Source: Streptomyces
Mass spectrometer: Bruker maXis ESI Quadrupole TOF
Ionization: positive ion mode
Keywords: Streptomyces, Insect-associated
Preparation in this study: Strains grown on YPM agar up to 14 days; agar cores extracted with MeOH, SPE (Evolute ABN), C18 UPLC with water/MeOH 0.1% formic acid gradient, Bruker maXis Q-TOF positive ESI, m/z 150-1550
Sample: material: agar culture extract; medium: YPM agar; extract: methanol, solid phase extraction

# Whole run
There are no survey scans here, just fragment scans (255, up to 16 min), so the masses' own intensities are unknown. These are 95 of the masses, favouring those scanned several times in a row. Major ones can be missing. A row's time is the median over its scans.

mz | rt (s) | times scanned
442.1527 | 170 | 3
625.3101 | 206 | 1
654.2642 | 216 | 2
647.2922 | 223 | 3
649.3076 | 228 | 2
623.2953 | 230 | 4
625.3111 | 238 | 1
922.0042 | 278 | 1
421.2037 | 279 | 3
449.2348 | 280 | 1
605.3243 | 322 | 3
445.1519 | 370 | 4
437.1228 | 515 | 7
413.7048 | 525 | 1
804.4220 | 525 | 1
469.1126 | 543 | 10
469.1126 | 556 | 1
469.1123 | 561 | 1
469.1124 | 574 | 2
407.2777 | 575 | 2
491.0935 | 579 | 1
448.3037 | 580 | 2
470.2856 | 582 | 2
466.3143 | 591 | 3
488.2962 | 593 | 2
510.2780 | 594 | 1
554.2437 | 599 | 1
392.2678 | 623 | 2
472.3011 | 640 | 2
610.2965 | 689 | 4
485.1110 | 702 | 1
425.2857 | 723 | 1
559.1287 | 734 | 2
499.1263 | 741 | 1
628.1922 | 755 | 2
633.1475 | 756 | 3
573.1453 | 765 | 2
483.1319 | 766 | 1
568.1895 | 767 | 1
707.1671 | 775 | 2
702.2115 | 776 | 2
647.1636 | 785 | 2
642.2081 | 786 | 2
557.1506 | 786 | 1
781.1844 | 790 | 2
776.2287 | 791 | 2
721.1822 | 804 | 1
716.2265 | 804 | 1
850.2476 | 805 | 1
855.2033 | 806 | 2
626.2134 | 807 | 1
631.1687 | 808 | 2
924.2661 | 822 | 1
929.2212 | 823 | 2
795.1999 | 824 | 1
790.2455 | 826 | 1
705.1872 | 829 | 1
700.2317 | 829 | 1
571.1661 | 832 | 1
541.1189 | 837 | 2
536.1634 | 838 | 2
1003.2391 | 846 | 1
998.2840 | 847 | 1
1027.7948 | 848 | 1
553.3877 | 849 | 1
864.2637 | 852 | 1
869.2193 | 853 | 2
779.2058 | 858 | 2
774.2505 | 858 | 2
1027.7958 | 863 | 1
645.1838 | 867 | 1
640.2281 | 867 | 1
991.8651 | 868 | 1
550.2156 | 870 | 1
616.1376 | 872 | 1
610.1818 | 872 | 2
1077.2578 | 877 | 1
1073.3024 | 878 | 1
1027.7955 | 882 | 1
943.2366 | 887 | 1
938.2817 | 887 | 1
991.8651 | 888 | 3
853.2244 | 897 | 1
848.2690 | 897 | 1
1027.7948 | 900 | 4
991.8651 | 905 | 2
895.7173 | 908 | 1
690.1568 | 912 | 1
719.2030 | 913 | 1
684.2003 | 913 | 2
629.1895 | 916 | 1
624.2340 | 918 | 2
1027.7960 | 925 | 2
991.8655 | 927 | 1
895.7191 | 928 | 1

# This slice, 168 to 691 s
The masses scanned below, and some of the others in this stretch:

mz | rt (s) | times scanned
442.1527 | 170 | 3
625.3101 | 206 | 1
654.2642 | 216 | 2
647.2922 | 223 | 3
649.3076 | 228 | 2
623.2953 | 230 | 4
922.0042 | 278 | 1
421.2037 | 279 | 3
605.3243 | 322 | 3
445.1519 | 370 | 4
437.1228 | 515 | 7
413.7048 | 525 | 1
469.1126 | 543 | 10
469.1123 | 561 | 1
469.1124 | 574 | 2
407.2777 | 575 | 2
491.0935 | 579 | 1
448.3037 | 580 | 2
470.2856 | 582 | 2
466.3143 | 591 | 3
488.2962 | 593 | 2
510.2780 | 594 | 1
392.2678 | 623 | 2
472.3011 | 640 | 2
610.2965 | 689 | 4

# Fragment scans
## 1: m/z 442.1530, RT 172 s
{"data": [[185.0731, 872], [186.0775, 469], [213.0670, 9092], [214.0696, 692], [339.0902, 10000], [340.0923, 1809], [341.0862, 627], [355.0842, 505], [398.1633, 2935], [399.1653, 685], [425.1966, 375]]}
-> Neutral losses: CO2 to 398.1633.

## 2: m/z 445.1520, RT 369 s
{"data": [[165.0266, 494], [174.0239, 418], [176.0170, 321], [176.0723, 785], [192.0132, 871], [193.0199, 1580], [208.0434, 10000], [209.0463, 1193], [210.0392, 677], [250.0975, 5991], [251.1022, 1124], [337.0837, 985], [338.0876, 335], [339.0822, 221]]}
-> Candidate ion formulas, none certain: C21H25N4O5S+ 0.23.

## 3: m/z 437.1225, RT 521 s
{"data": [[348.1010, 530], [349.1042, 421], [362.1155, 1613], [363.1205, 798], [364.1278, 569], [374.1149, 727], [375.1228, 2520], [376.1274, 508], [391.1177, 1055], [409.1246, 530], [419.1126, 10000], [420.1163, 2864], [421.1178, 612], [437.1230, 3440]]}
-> Candidate ion formulas, none certain: C22H22NaO8+ 0.15. Neutral losses: H2O to 419.1126, CH2O2 to 391.1177.

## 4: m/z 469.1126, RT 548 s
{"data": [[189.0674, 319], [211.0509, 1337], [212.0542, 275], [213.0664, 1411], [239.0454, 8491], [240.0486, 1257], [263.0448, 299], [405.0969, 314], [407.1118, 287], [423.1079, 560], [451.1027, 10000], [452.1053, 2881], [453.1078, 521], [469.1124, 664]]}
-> C25H17N4O6+; most likely C25H16N4O6 as [M+H]+. No structure assigned. Likely class: Diazanaphthalenes.
Structure candidates for C25H16N4O6 [M+H]+, most likely first: O=C(O)c1cc2c(c3nc4c(=O)cccc-4[nH]c13)C1Cc3[nH]c4cccc(=O)c-4nc3C(O)C1O2: 0.11; O=C(O)c1cc2c(c3nc4cccc(O)c4nc13)C1Cc3nc4c(O)cccc4nc3C(O2)C1O: 0.09; Baraphenazine G, O=C(O)c1cc2c(c3nc4cccc(O)c4nc13)C1Cc3nc4cccc(O)c4nc3C(O)(C1)O2: 0.07; Baraphenazine F, O=C(O)c1ccc(O)c2nc3c4c(ccc3nc12)C1Cc2nc3cccc(O)c3nc2C(O4)C1O: 0.05; O=C(O)c1cc2c(c3nc4c(O)cccc4nc13)C1Cc3nc4cccc(O)c4nc3C(O2)C1O: 0.04; not listed: 0.64
Peak assignments: m/z 211.0509 C12H7N2O2+; m/z 213.0664 C12H9N2O2+; m/z 239.0454 C13H7N2O3+; m/z 423.1079 C24H15N4O4+ loss of CH2O2; m/z 451.1027 C25H15N4O5+ loss of H2O; m/z 469.1124 C25H17N4O6+ (precursor)

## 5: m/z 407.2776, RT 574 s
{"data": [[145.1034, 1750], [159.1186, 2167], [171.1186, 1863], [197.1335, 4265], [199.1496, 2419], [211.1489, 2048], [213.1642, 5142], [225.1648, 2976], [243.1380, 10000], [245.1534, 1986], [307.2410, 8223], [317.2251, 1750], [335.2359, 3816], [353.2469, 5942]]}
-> Tentative: 3-alpha-7-beta-12-keto (C24H38O5, [M+H]+), CC(CCC(=O)O)C1CCC2C3C(O)CC4CC(O)CCC4(C)C3CC(=O)C12C, or a close isomer. Class: Steroids and steroid derivatives.
Peak assignments: m/z 145.1034 C11H13+; m/z 159.1186 C12H15+; m/z 171.1186 C13H15+; m/z 197.1335 C15H17+; m/z 199.1496 C15H19+; m/z 211.1489 C16H19+; m/z 213.1642 C16H21+; m/z 245.1534 C16H21O2+; m/z 307.2410 C23H31+; m/z 317.2251 C24H29+; m/z 335.2359 C24H31O+; m/z 353.2469 C24H33O2+ loss of 3 H2O

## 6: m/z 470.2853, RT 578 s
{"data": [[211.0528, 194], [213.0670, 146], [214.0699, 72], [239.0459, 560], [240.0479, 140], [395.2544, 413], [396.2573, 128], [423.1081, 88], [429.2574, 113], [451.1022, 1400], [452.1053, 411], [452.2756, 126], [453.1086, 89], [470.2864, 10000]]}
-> Ion formula C26H41NNaO5+; adduct and structure open. Another ion of the same compound would help confirm this.

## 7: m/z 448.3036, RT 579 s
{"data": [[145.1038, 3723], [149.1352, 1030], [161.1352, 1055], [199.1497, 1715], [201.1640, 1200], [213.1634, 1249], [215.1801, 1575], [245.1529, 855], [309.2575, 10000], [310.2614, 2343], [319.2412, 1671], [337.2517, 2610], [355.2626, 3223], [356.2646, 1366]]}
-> Ion formula C26H42NO5+; adduct and structure open. Likely class: Steroids and steroid derivatives.
Peak assignments: m/z 199.1497 C15H19+; m/z 201.1640 C15H21+; m/z 213.1634 C16H21+; m/z 215.1801 C16H23+; m/z 245.1529 C16H21O2+; m/z 309.2575 C23H33+; m/z 319.2412 C24H31+; m/z 337.2517 C24H33O+; m/z 355.2626 C24H35O2+ loss of C2H7NO3

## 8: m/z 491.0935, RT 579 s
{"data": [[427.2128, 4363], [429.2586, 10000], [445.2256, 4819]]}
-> Ion formula C25H16N4NaO6+; adduct and structure open. Another ion of the same compound would help confirm this. Some main peaks are unassigned, so the spectrum may be mixed.

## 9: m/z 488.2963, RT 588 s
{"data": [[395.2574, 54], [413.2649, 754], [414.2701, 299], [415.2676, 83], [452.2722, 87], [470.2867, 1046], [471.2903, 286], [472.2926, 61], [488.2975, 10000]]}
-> [M+Na]+ of C26H43NO6; probably glycocholic acid, CC(CCC(=O)NCC(=O)O)C1CCC2C3C(O)CC4CC(O)CCC4(C)C3CC(O)C12C or a near isomer. Likely class: Steroids and steroid derivatives.
Structure candidates for C26H43NO6 [M+Na]+, most likely first: glycocholic acid, CC(CCC(=O)NCC(=O)O)C1CCC2C3C(O)CC4CC(O)CCC4(C)C3CC(O)C12C: 0.39; CC(CCC(=O)NCC(=O)O)C1CCC2C3CC(O)C4CC(O)CCC4(C)C3CC(O)C12C: 0.11; CC(CCC(=O)NCC(=O)O)C1CCC2C3(O)CCC4CC(O)CCC4(C)C3CC(O)C12C: 0.05; not listed: 0.45
Peak assignments: m/z 413.2649 C24H38NaO4+ loss of C2H5NO2; m/z 470.2867 C26H41NNaO5+ loss of H2O; m/z 488.2975 C26H43NNaO6+ (precursor)

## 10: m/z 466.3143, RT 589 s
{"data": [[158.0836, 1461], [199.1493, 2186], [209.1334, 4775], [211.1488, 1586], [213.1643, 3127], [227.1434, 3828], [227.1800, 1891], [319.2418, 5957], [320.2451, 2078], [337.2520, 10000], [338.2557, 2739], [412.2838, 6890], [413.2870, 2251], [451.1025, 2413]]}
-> Comes out with scan 9, and together they fit one molecule, C26H43NO6, as [M+Na]+ there and [M+H]+ here. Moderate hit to glycocholic acid, CC(CCC(=O)NCC(=O)O)C1CCC2C3C(O)CC4CC(O)CCC4(C)C3CC(O)C12C; C26H43NO6 as [M+H]+. The formula is firmer than the structure. Class: Lipids and lipid-like molecules > Steroids and steroid derivatives.
Peak assignments: m/z 158.0836 C7H12NO3+; m/z 199.1493 C15H19+; m/z 209.1334 C16H17+; m/z 211.1488 C16H19+; m/z 213.1643 C16H21+; m/z 227.1434 C16H19O+; m/z 227.1800 C17H23+; m/z 319.2418 C24H31+; m/z 337.2520 C24H33O+; m/z 412.2838 C26H38NO3+ loss of 3 H2O

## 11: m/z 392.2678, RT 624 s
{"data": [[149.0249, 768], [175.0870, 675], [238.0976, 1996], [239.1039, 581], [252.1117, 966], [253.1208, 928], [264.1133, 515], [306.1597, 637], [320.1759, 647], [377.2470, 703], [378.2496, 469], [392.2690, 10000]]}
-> Tentatively Streptorubin, CCCCC1CCCCCCC2=NC(=Cc3[nH]c(-c4ccc[nH]4)cc3OC)C1=C2 or a related isomer (C25H33N3O, [M+H]+).
Structure candidates for C25H33N3O [M+H]+, most likely first: Streptorubin, CCCCC1CCCCCCC2=NC(=Cc3[nH]c(-c4ccc[nH]4)cc3OC)C1=C2: 0.42; Butylcycloheptylprodigiosin, CCCCC1CCCCCCc2[nH]c(C=c3[nH]c(=C4C=CC=N4)cc3OC)cc21: 0.19; not listed: 0.39
Peak assignments: m/z 175.0870 C10H11N2O+; m/z 238.0976 C14H12N3O+; m/z 252.1117 C15H14N3O+; m/z 264.1133 C16H14N3O+; m/z 306.1597 C19H20N3O+ loss of C6H14; m/z 320.1759 C20H22N3O+ loss of C5H12; m/z 392.2690 C25H34N3O+ (precursor)

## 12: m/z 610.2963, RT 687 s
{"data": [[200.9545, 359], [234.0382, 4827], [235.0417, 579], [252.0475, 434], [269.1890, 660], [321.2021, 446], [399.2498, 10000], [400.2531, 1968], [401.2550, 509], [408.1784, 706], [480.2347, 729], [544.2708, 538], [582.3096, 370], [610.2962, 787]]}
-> [M+Na]+ of C32H45NO9, probably alpha-Lipomycin, CC(C=CC=CC=CC=CC(O)=C1C(=O)C(CCC(=O)O)N(C)C1=O)=CC(C)C(OC1CC(O)C(O)C(C)O1)C(C)C. Likely class: Organooxygen compounds.
Structure candidates for C32H45NO9 [M+Na]+, most likely first: alpha-Lipomycin, CC(C=CC=CC=CC=CC(O)=C1C(=O)C(CCC(=O)O)N(C)C1=O)=CC(C)C(OC1CC(O)C(O)C(C)O1)C(C)C: 0.82; not listed: 0.18
Peak assignments: m/z 321.2021 C17H30NaO4+; m/z 610.2962 C32H45NNaO9+ (precursor)

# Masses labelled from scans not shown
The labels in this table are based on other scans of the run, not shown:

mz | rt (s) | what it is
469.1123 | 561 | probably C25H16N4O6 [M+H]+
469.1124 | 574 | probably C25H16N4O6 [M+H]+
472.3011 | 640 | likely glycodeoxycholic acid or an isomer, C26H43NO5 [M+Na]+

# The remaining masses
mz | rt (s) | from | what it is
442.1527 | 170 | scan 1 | unlabelled
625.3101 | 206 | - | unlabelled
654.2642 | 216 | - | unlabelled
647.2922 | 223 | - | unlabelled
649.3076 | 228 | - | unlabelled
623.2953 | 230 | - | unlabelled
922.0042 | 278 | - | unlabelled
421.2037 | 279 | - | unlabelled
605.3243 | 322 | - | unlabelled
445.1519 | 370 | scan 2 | unlabelled
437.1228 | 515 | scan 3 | unlabelled
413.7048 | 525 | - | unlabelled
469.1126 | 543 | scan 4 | probably C25H16N4O6 [M+H]+
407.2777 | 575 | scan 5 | tentatively 3-alpha-7-beta-12-keto or an isomer, C24H38O5 [M+H]+
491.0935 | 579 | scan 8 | probably C25H16N4NaO6+ (the spectrum may be mixed)
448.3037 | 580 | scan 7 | C26H42NO5+
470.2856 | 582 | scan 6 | probably C26H41NNaO5+
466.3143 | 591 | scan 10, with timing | probably [M+H]+ of the molecule that gives 488.2962 (likely glycocholic acid or an isomer)
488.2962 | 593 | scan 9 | likely glycocholic acid or an isomer, C26H43NO6 [M+Na]+
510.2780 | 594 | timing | probably [M+2Na-H]+ of the molecule that gives 488.2962 (likely glycocholic acid or an isomer)
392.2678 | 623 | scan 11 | tentatively Streptorubin or an isomer, C25H33N3O [M+H]+
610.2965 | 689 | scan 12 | likely alpha-Lipomycin, C32H45NO9 [M+Na]+

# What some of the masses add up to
- At 593 s, 3 masses probably come from one molecule, likely glycocholic acid or an isomer (C26H43NO6): 488.2962 [M+Na]+, 466.3143 [M+H]+ and 510.2780 [M+2Na-H]+.